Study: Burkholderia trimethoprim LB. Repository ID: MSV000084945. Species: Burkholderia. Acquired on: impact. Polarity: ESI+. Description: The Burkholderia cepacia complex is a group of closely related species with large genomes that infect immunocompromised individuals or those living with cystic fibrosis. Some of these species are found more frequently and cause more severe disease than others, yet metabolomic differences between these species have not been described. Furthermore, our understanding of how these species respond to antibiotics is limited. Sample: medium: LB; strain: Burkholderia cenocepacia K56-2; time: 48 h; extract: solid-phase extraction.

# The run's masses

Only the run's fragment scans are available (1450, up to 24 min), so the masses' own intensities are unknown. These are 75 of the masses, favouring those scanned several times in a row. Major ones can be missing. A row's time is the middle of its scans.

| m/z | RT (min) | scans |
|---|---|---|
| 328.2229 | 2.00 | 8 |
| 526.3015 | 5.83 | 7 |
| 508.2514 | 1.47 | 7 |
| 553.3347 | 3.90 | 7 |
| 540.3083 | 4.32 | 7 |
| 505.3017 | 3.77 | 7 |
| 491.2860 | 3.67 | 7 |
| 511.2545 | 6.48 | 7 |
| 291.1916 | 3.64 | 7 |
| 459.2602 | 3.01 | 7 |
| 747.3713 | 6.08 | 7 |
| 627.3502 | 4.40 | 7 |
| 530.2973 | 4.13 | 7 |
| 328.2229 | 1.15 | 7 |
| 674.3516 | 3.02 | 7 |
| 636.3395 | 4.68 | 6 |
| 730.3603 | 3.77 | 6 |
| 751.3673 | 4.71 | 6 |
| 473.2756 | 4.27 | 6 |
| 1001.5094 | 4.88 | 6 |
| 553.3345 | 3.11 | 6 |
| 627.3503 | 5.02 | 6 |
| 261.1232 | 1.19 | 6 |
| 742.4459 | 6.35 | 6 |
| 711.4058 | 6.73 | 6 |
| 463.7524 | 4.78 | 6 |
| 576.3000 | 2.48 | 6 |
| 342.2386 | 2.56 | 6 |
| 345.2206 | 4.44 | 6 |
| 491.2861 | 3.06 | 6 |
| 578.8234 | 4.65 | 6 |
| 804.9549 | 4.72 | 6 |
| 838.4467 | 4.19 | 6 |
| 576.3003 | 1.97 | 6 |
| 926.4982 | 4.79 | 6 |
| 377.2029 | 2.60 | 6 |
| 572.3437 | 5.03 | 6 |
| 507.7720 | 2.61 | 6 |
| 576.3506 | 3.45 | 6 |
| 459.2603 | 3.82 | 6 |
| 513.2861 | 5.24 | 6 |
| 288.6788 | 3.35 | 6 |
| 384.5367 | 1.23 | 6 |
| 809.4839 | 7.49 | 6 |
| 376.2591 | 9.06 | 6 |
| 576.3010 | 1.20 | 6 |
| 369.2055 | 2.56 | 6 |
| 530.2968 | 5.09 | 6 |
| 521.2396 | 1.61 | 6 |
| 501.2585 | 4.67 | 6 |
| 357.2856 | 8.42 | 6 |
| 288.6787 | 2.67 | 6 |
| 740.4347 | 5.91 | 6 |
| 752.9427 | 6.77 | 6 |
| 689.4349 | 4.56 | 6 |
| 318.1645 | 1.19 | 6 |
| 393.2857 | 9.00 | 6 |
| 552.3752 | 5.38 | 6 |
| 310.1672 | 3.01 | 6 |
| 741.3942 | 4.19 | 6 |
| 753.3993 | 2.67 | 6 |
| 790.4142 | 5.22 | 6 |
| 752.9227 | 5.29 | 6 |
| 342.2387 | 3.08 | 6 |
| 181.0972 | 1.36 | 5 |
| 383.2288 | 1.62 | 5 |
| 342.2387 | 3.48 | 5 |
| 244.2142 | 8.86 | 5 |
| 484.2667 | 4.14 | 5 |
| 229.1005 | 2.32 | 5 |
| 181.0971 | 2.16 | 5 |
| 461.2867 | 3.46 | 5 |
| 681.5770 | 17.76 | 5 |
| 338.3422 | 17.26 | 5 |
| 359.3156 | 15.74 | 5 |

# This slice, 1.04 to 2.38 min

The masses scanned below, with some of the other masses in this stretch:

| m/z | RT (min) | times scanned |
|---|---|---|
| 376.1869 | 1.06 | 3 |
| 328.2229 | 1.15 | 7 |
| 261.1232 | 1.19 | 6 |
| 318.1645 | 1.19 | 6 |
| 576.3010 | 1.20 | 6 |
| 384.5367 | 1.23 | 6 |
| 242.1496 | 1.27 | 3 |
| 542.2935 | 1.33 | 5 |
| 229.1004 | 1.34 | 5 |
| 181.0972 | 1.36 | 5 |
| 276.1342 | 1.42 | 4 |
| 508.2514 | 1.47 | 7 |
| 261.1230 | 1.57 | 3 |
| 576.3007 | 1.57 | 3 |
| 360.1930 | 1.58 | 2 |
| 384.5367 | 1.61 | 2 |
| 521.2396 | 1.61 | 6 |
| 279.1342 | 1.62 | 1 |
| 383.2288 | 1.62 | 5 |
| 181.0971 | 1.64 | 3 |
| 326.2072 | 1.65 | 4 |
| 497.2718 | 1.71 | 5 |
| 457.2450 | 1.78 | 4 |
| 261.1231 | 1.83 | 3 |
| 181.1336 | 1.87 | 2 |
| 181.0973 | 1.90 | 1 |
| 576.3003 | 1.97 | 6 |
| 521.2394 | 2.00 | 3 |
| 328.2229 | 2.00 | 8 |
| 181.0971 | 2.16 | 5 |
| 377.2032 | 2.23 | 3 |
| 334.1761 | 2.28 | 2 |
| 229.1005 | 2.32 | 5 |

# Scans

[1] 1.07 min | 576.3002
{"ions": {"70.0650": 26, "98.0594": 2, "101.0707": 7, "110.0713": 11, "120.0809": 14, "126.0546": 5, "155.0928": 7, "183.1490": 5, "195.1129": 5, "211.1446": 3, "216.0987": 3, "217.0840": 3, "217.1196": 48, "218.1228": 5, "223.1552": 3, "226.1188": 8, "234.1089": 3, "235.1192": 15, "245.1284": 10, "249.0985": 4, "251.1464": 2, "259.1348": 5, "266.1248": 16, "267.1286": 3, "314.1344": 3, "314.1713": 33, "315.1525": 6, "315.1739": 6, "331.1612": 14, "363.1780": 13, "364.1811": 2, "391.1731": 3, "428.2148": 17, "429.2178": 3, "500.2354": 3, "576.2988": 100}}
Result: Best ion formula, uncertain: C23H42N7O10+. The call may need more than this one scan. (p = 0.65).
Fragment ions:
- 70.0650 C4H8N+
- 98.0594 C5H8NO+
- 101.0707 C4H9N2O+
- 110.0713 C5H8N3+
- 126.0546 C6H8NO2+
- 155.0928 C6H11N4O+
- 195.1129 C10H15N2O2+
- 211.1446 C11H19N2O2+
- 217.0840 C9H9N6O+
- 217.1196 C10H13N6+
- 223.1552 C11H19N4O+
- 226.1188 C10H16N3O3+
- 235.1192 C11H15N4O2+
- 245.1284 C14H17N2O2+
- 249.0985 C11H13N4O3+
- 251.1464 C7H19N6O4+
- 266.1248 C11H16N5O3+
- 314.1344 C13H20N3O6+
- 363.1780 C18H25N3O5+•
- 428.2148 C18H30N5O7+
- 500.2354 C21H34N5O9+
- 576.2988 C23H42N7O10+ (precursor)

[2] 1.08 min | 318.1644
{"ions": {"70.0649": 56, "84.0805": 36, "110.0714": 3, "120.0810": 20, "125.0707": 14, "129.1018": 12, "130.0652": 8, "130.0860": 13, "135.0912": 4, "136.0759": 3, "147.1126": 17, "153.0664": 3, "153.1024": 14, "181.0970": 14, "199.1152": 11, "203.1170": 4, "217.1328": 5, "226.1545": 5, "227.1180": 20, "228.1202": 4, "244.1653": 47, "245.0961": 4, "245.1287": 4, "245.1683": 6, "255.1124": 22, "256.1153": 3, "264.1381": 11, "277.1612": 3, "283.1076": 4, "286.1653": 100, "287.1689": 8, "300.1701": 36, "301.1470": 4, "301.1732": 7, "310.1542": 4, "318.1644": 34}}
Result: Low-mass fragments fit 153.1024 C8H13N2O+, 147.1126 C6H15N2O2+, 130.0860 C6H12NO2+, 130.0652 C9H8N+, 125.0707 C6H9N2O+, 84.0805 C5H10N+, 70.0649 C4H8N+. Commonly read as 84.0805 (lysine or pipecolate immonium), 70.0649 (proline immonium), though other structures fit.

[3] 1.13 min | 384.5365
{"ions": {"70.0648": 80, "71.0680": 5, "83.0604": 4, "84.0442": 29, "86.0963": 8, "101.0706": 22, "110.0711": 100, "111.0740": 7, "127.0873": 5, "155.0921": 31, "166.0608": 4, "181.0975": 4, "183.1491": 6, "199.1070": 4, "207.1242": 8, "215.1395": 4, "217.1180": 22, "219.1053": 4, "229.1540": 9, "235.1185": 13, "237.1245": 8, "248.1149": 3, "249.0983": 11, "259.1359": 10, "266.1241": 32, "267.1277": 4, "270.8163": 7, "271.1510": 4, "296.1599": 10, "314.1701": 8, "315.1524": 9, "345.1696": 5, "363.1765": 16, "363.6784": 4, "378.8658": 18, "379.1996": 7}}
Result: Low-mass fragments fit 155.0921 C6H11N4O+, 110.0711 C5H8N3+, 101.0706 C4H9N2O+, 86.0963 C5H12N+, 84.0442 C4H6NO+, 70.0648 C4H8N+. Commonly read as 110.0711 (histidine immonium), 84.0442 (glutamate or glutamine fragment), 70.0648 (proline immonium), though other structures fit.

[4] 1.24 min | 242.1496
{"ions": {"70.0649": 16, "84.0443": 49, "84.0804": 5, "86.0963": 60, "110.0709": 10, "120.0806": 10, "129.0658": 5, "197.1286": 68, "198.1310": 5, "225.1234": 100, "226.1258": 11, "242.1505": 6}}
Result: [M+H]+ of C11H19N3O3; a weak lead is CC(C)CC1NC(=O)C(CCC(N)=O)NC1=O or something close to it. (p = 0.51). Class: Carboxylic acids and derivatives.
Fragment ions:
- 70.0649 C4H8N+
- 84.0443 C4H6NO+
- 84.0804 C5H10N+
- 86.0963 C5H12N+
- 110.0709 C5H8N3+
- 129.0658 C5H9N2O2+
- 197.1286 C10H17N2O2+
- 225.1234 C11H17N2O3+
- 242.1505 C11H20N3O3+ (precursor)

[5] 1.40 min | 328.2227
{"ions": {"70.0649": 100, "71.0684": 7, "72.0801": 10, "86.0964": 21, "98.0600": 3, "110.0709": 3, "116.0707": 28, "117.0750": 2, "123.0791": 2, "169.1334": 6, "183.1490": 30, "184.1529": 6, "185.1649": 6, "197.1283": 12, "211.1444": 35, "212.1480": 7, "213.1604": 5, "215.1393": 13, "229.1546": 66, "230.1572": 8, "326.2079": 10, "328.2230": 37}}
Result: [M+H]+ of C16H29N3O4; a weak lead is Diprotin B, CC(C)CC(NC(=O)C1CCCN1C(=O)C(N)C(C)C)C(=O)O or something close to it. (p = 0.52). Class: Carboxylic acids and derivatives.
Possible structures for C16H29N3O4 [M+H]+ (probability):
- Diprotin B, CC(C)CC(NC(=O)C1CCCN1C(=O)C(N)C(C)C)C(=O)O 30%
- CCC(C)C(NC(=O)C1CCCN1C(=O)C(N)C(C)C)C(=O)O 11%
- none of these 59%
Fragment ions:
- 70.0649 C4H8N+
- 72.0801 C4H10N+
- 86.0964 C5H12N+
- 116.0707 C5H10NO2+
- 169.1334 C9H17N2O+
- 185.1649 C10H21N2O+
- 197.1283 C10H17N2O2+
- 211.1444 C11H19N2O2+
- 213.1604 C11H21N2O2+
- 215.1393 C10H19N2O3+
- 229.1546 C11H21N2O3+
- 328.2230 C16H30N3O4+ (precursor)

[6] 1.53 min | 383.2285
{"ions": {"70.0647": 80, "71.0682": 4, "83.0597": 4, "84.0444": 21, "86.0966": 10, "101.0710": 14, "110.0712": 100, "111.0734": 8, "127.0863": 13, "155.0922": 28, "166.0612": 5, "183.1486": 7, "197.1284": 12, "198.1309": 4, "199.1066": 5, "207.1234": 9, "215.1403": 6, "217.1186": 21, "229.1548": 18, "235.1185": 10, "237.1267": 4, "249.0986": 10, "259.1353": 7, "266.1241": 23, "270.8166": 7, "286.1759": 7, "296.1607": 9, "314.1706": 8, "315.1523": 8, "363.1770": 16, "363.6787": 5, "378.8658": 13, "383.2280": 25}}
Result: Best ion formula, uncertain: C18H31N4O5+. (p = 0.59).
Fragment ions:
- 70.0647 C4H8N+
- 84.0444 C4H6NO+
- 86.0966 C5H12N+
- 101.0710 C4H9N2O+
- 110.0712 C5H8N3+
- 127.0863 C6H11N2O+
- 155.0922 C6H11N4O+
- 166.0612 C7H8N3O2+
- 197.1284 C10H17N2O2+
- 217.1186 C9H17N2O4+
- 229.1548 C11H21N2O3+
- 235.1185 C11H15N4O2+
- 286.1759 C13H24N3O4+
- 296.1607 C14H22N3O4+
- 314.1706 C14H24N3O5+
- 383.2280 C18H31N4O5+ (precursor)

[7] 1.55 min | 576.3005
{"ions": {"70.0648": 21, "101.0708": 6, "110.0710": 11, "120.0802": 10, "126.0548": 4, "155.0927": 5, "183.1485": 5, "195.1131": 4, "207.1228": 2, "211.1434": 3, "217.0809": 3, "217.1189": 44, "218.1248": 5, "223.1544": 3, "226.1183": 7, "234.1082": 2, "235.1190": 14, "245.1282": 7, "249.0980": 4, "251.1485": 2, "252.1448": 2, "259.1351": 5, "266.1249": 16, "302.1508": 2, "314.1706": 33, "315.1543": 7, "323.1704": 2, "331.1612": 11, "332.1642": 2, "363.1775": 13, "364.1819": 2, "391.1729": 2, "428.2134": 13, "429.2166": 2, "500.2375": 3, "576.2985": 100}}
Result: Low-mass fragments fit 155.0927 C6H11N4O+, 126.0548 C6H8NO2+, 110.0710 C5H8N3+, 101.0708 C4H9N2O+, 70.0648 C4H8N+. Commonly read as 110.0710 (histidine immonium), 70.0648 (proline immonium), though other structures fit.

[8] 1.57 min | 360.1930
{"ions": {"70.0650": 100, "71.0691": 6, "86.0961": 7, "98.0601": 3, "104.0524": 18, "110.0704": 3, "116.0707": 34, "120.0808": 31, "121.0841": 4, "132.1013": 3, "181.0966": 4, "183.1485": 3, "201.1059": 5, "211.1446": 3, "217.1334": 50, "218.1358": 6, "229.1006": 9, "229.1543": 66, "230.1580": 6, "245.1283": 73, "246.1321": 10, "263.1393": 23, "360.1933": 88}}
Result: Ion C16H30N3O4S+, likely [M+H]+ of C16H29N3O4S; structure open. (p = 0.77).
Possible structures for C16H29N3O4S [M+H]+ (probability):
- Met-Pro-Ile, CCC(C)C(NC(=O)C1CCCN1C(=O)C(N)CCSC)C(=O)O 19%
- Met-Pro-Leu, CSCCC(N)C(=O)N1CCCC1C(=O)NC(CC(C)C)C(=O)O 8%
- Met-Ile-Pro, CCC(C)C(NC(=O)C(N)CCSC)C(=O)N1CCCC1C(=O)O 7%
- Met-Leu-Pro, CSCCC(N)C(=O)NC(CC(C)C)C(=O)N1CCCC1C(=O)O 3%
- none of these 63%
Fragment ions:
- 70.0650 C4H8N+
- 86.0961 C5H12N+
- 104.0524 C4H10NS+
- 116.0707 C5H10NO2+
- 201.1059 C9H17N2OS+
- 217.1334 C13H17N2O+
- 229.1006 C10H17N2O2S+
- 229.1543 C11H21N2O3+
- 245.1283 C14H17N2O2+
- 263.1393 C14H19N2O3+
- 360.1933 C16H30N3O4S+ (precursor)

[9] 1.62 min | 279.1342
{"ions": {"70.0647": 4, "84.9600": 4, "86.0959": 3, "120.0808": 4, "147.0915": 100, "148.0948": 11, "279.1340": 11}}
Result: [M+H]+ of C14H18N2O4, probably alpha-ribazole, Cc1cc2ncn(C3OC(CO)C(O)C3O)c2cc1C. (p = 0.81). Class: Nucleoside and nucleotide analogues.
Possible structures for C14H18N2O4 [M+H]+ (probability):
- alpha-ribazole, Cc1cc2ncn(C3OC(CO)C(O)C3O)c2cc1C 81%
- none of these 19%
Fragment ions:
- 70.0647 C4H8N+
- 147.0915 C9H11N2+ (*n1cnc2cc(C)c(C)cc21)
- 279.1340 C14H19N2O4+ (precursor)

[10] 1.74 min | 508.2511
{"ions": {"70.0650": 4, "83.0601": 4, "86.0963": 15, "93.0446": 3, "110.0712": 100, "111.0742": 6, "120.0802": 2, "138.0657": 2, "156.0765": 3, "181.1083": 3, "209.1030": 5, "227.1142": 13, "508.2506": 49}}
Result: Ion formula C22H34N7O7+; adduct and structure open. This scan alone may not settle the call. (p = 0.93).
Fragment ions:
- 70.0650 C4H8N+
- 86.0963 C5H12N+
- 110.0712 C5H8N3+
- 209.1030 C9H13N4O2+
- 227.1142 C9H15N4O3+
- 508.2506 C22H34N7O7+ (precursor)

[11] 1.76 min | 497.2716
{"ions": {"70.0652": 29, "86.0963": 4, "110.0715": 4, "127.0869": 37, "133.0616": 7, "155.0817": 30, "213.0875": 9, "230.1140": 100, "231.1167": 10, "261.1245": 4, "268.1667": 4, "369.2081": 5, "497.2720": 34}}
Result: [M+H]+ of C22H36N6O7; a weak lead is CCC(C)C(NC(=O)C1CCCN1C(=O)CN)C(=O)N1CCCC1C(=O)NC(CC(N)=O)C(=O)O or something close to it. (p = 0.52). Class: Polypeptides.
Possible structures for C22H36N6O7 [M+H]+ (probability):
- CCC(C)C(NC(=O)C1CCCN1C(=O)CN)C(=O)N1CCCC1C(=O)NC(CC(N)=O)C(=O)O 20%
- CC(C)CC(NC(=O)C1CCCN1C(=O)CN)C(=O)N1CCCC1C(=O)NC(CC(N)=O)C(=O)O (in silico) 6%
- none of these 74%
Fragment ions:
- 70.0652 C4H8N+
- 86.0963 C5H12N+
- 127.0869 C6H11N2O+
- 133.0616 C4H9N2O3+
- 155.0817 C7H11N2O2+
- 230.1140 C9H16N3O4+
- 369.2081 C12H29N6O7+
- 497.2720 C22H37N6O7+ (precursor)

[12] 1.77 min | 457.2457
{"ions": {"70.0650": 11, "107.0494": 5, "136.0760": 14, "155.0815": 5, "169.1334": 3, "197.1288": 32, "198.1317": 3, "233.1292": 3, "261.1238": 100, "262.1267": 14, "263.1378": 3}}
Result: [M+H]+ of C24H32N4O5; a weak lead is Mabetailiamide, CC(C)C1NC(=O)C2CCCN2C(=O)C(Cc2ccc(O)cc2)NC(=O)C2CCCN2C1=O or something close to it. (p = 0.60). Class: Carboxylic acids and derivatives.
Fragment ions:
- 70.0650 C4H8N+
- 107.0494 C7H7O+
- 136.0760 C8H10NO+
- 155.0815 C7H11N2O2+
- 197.1288 C10H17N2O2+
- 261.1238 C14H17N2O3+

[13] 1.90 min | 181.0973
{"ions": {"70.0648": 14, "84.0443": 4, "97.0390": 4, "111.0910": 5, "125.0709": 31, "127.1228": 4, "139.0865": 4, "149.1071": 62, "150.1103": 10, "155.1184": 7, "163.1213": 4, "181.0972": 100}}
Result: Ion formula C9H13N2O2+; adduct and structure open.

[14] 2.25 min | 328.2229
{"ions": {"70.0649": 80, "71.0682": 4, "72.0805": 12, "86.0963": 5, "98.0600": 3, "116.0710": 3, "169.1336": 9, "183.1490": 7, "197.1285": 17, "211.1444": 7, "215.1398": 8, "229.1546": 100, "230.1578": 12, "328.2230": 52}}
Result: [M+H]+ of C16H29N3O4; a weak lead is Diprotin B, CC(C)CC(NC(=O)C1CCCN1C(=O)C(N)C(C)C)C(=O)O or something close to it. (p = 0.52). Class: Carboxylic acids and derivatives.
Possible structures for C16H29N3O4 [M+H]+ (probability):
- Diprotin B, CC(C)CC(NC(=O)C1CCCN1C(=O)C(N)C(C)C)C(=O)O 30%
- CCC(C)C(NC(=O)C1CCCN1C(=O)C(N)C(C)C)C(=O)O 11%
- none of these 59%
Fragment ions:
- 70.0649 C4H8N+
- 72.0805 C4H10N+
- 86.0963 C5H12N+
- 169.1336 C9H17N2O+
- 197.1285 C10H17N2O2+
- 211.1444 C11H19N2O2+
- 215.1398 C10H19N2O3+
- 229.1546 C11H21N2O3+
- 328.2230 C16H30N3O4+ (precursor)

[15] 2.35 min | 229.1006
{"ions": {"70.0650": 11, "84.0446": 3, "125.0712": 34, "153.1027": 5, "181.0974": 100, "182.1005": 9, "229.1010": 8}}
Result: [M+H]+ of C10H16N2O2S; a weak lead is cyclo(methionylpropyl), CSCCC1NC(=O)C2CCCN2C1=O or something close to it. (p = 0.60).
Fragment ions:
- 70.0650 C4H8N+
- 125.0712 C6H9N2O+
- 153.1027 C8H13N2O+
- 181.0974 C9H13N2O2+
- 229.1010 C10H17N2O2S+ (precursor)

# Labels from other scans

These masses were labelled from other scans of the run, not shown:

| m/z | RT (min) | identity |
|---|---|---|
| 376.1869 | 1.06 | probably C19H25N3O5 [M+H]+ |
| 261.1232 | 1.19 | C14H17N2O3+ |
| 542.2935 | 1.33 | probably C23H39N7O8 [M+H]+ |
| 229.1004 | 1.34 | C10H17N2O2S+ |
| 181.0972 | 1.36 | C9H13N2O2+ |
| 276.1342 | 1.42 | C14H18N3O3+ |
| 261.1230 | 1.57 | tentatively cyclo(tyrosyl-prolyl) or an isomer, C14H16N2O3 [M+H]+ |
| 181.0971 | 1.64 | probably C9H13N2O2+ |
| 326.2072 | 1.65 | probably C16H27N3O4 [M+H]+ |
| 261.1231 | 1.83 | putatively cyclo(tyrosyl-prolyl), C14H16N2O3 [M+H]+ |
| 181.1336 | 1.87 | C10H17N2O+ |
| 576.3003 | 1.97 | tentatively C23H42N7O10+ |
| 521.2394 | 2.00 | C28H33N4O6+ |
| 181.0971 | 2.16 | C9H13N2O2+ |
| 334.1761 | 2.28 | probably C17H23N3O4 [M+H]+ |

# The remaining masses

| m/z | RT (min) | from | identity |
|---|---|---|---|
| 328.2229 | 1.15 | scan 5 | tentatively Diprotin B or an isomer, C16H29N3O4 [M+H]+ |
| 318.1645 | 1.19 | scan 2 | no label |
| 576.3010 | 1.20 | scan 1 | tentatively C23H42N7O10+ |
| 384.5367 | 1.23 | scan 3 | no label |
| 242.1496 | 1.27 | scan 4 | tentatively CC(C)CC1NC(=O)C(CCC(N)=O)NC1=O or an isomer, C11H19N3O3 [M+H]+ |
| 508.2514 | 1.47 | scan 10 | probably C22H34N7O7+ |
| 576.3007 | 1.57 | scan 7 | no label |
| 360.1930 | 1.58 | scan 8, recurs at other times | probably C16H29N3O4S [M+H]+ (perhaps background, or a peak's tail) |
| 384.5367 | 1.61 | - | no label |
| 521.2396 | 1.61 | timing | probably [2M+H]+ of the molecule that gives 261.1230 (tentatively cyclo(tyrosyl-prolyl) or an isomer) |
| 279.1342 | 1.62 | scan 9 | likely alpha-ribazole, C14H18N2O4 [M+H]+ |
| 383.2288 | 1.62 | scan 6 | tentatively C18H31N4O5+ |
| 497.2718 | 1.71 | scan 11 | tentatively CCC(C)C(NC(=O)C1CCCN1C(=O)CN)C(=O)N1CCCC1C(=O)NC(CC(N)=O)C(=O)O or an isomer, C22H36N6O7 [M+H]+ |
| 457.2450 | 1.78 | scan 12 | tentatively Mabetailiamide or an isomer, C24H32N4O5 [M+H]+ |
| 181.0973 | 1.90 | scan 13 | probably C9H13N2O2+ |
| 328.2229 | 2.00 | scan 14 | tentatively Diprotin B or an isomer, C16H29N3O4 [M+H]+ |
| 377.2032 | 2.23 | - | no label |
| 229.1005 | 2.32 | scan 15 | tentatively cyclo(methionylpropyl) or an isomer, C10H16N2O2S [M+H]+ |

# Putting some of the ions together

- At 1.57 min, 2 masses probably come from one molecule, tentatively cyclo(tyrosyl-prolyl) or an isomer (C14H16N2O3): 261.1230 [M+H]+ and 521.2396 [2M+H]+.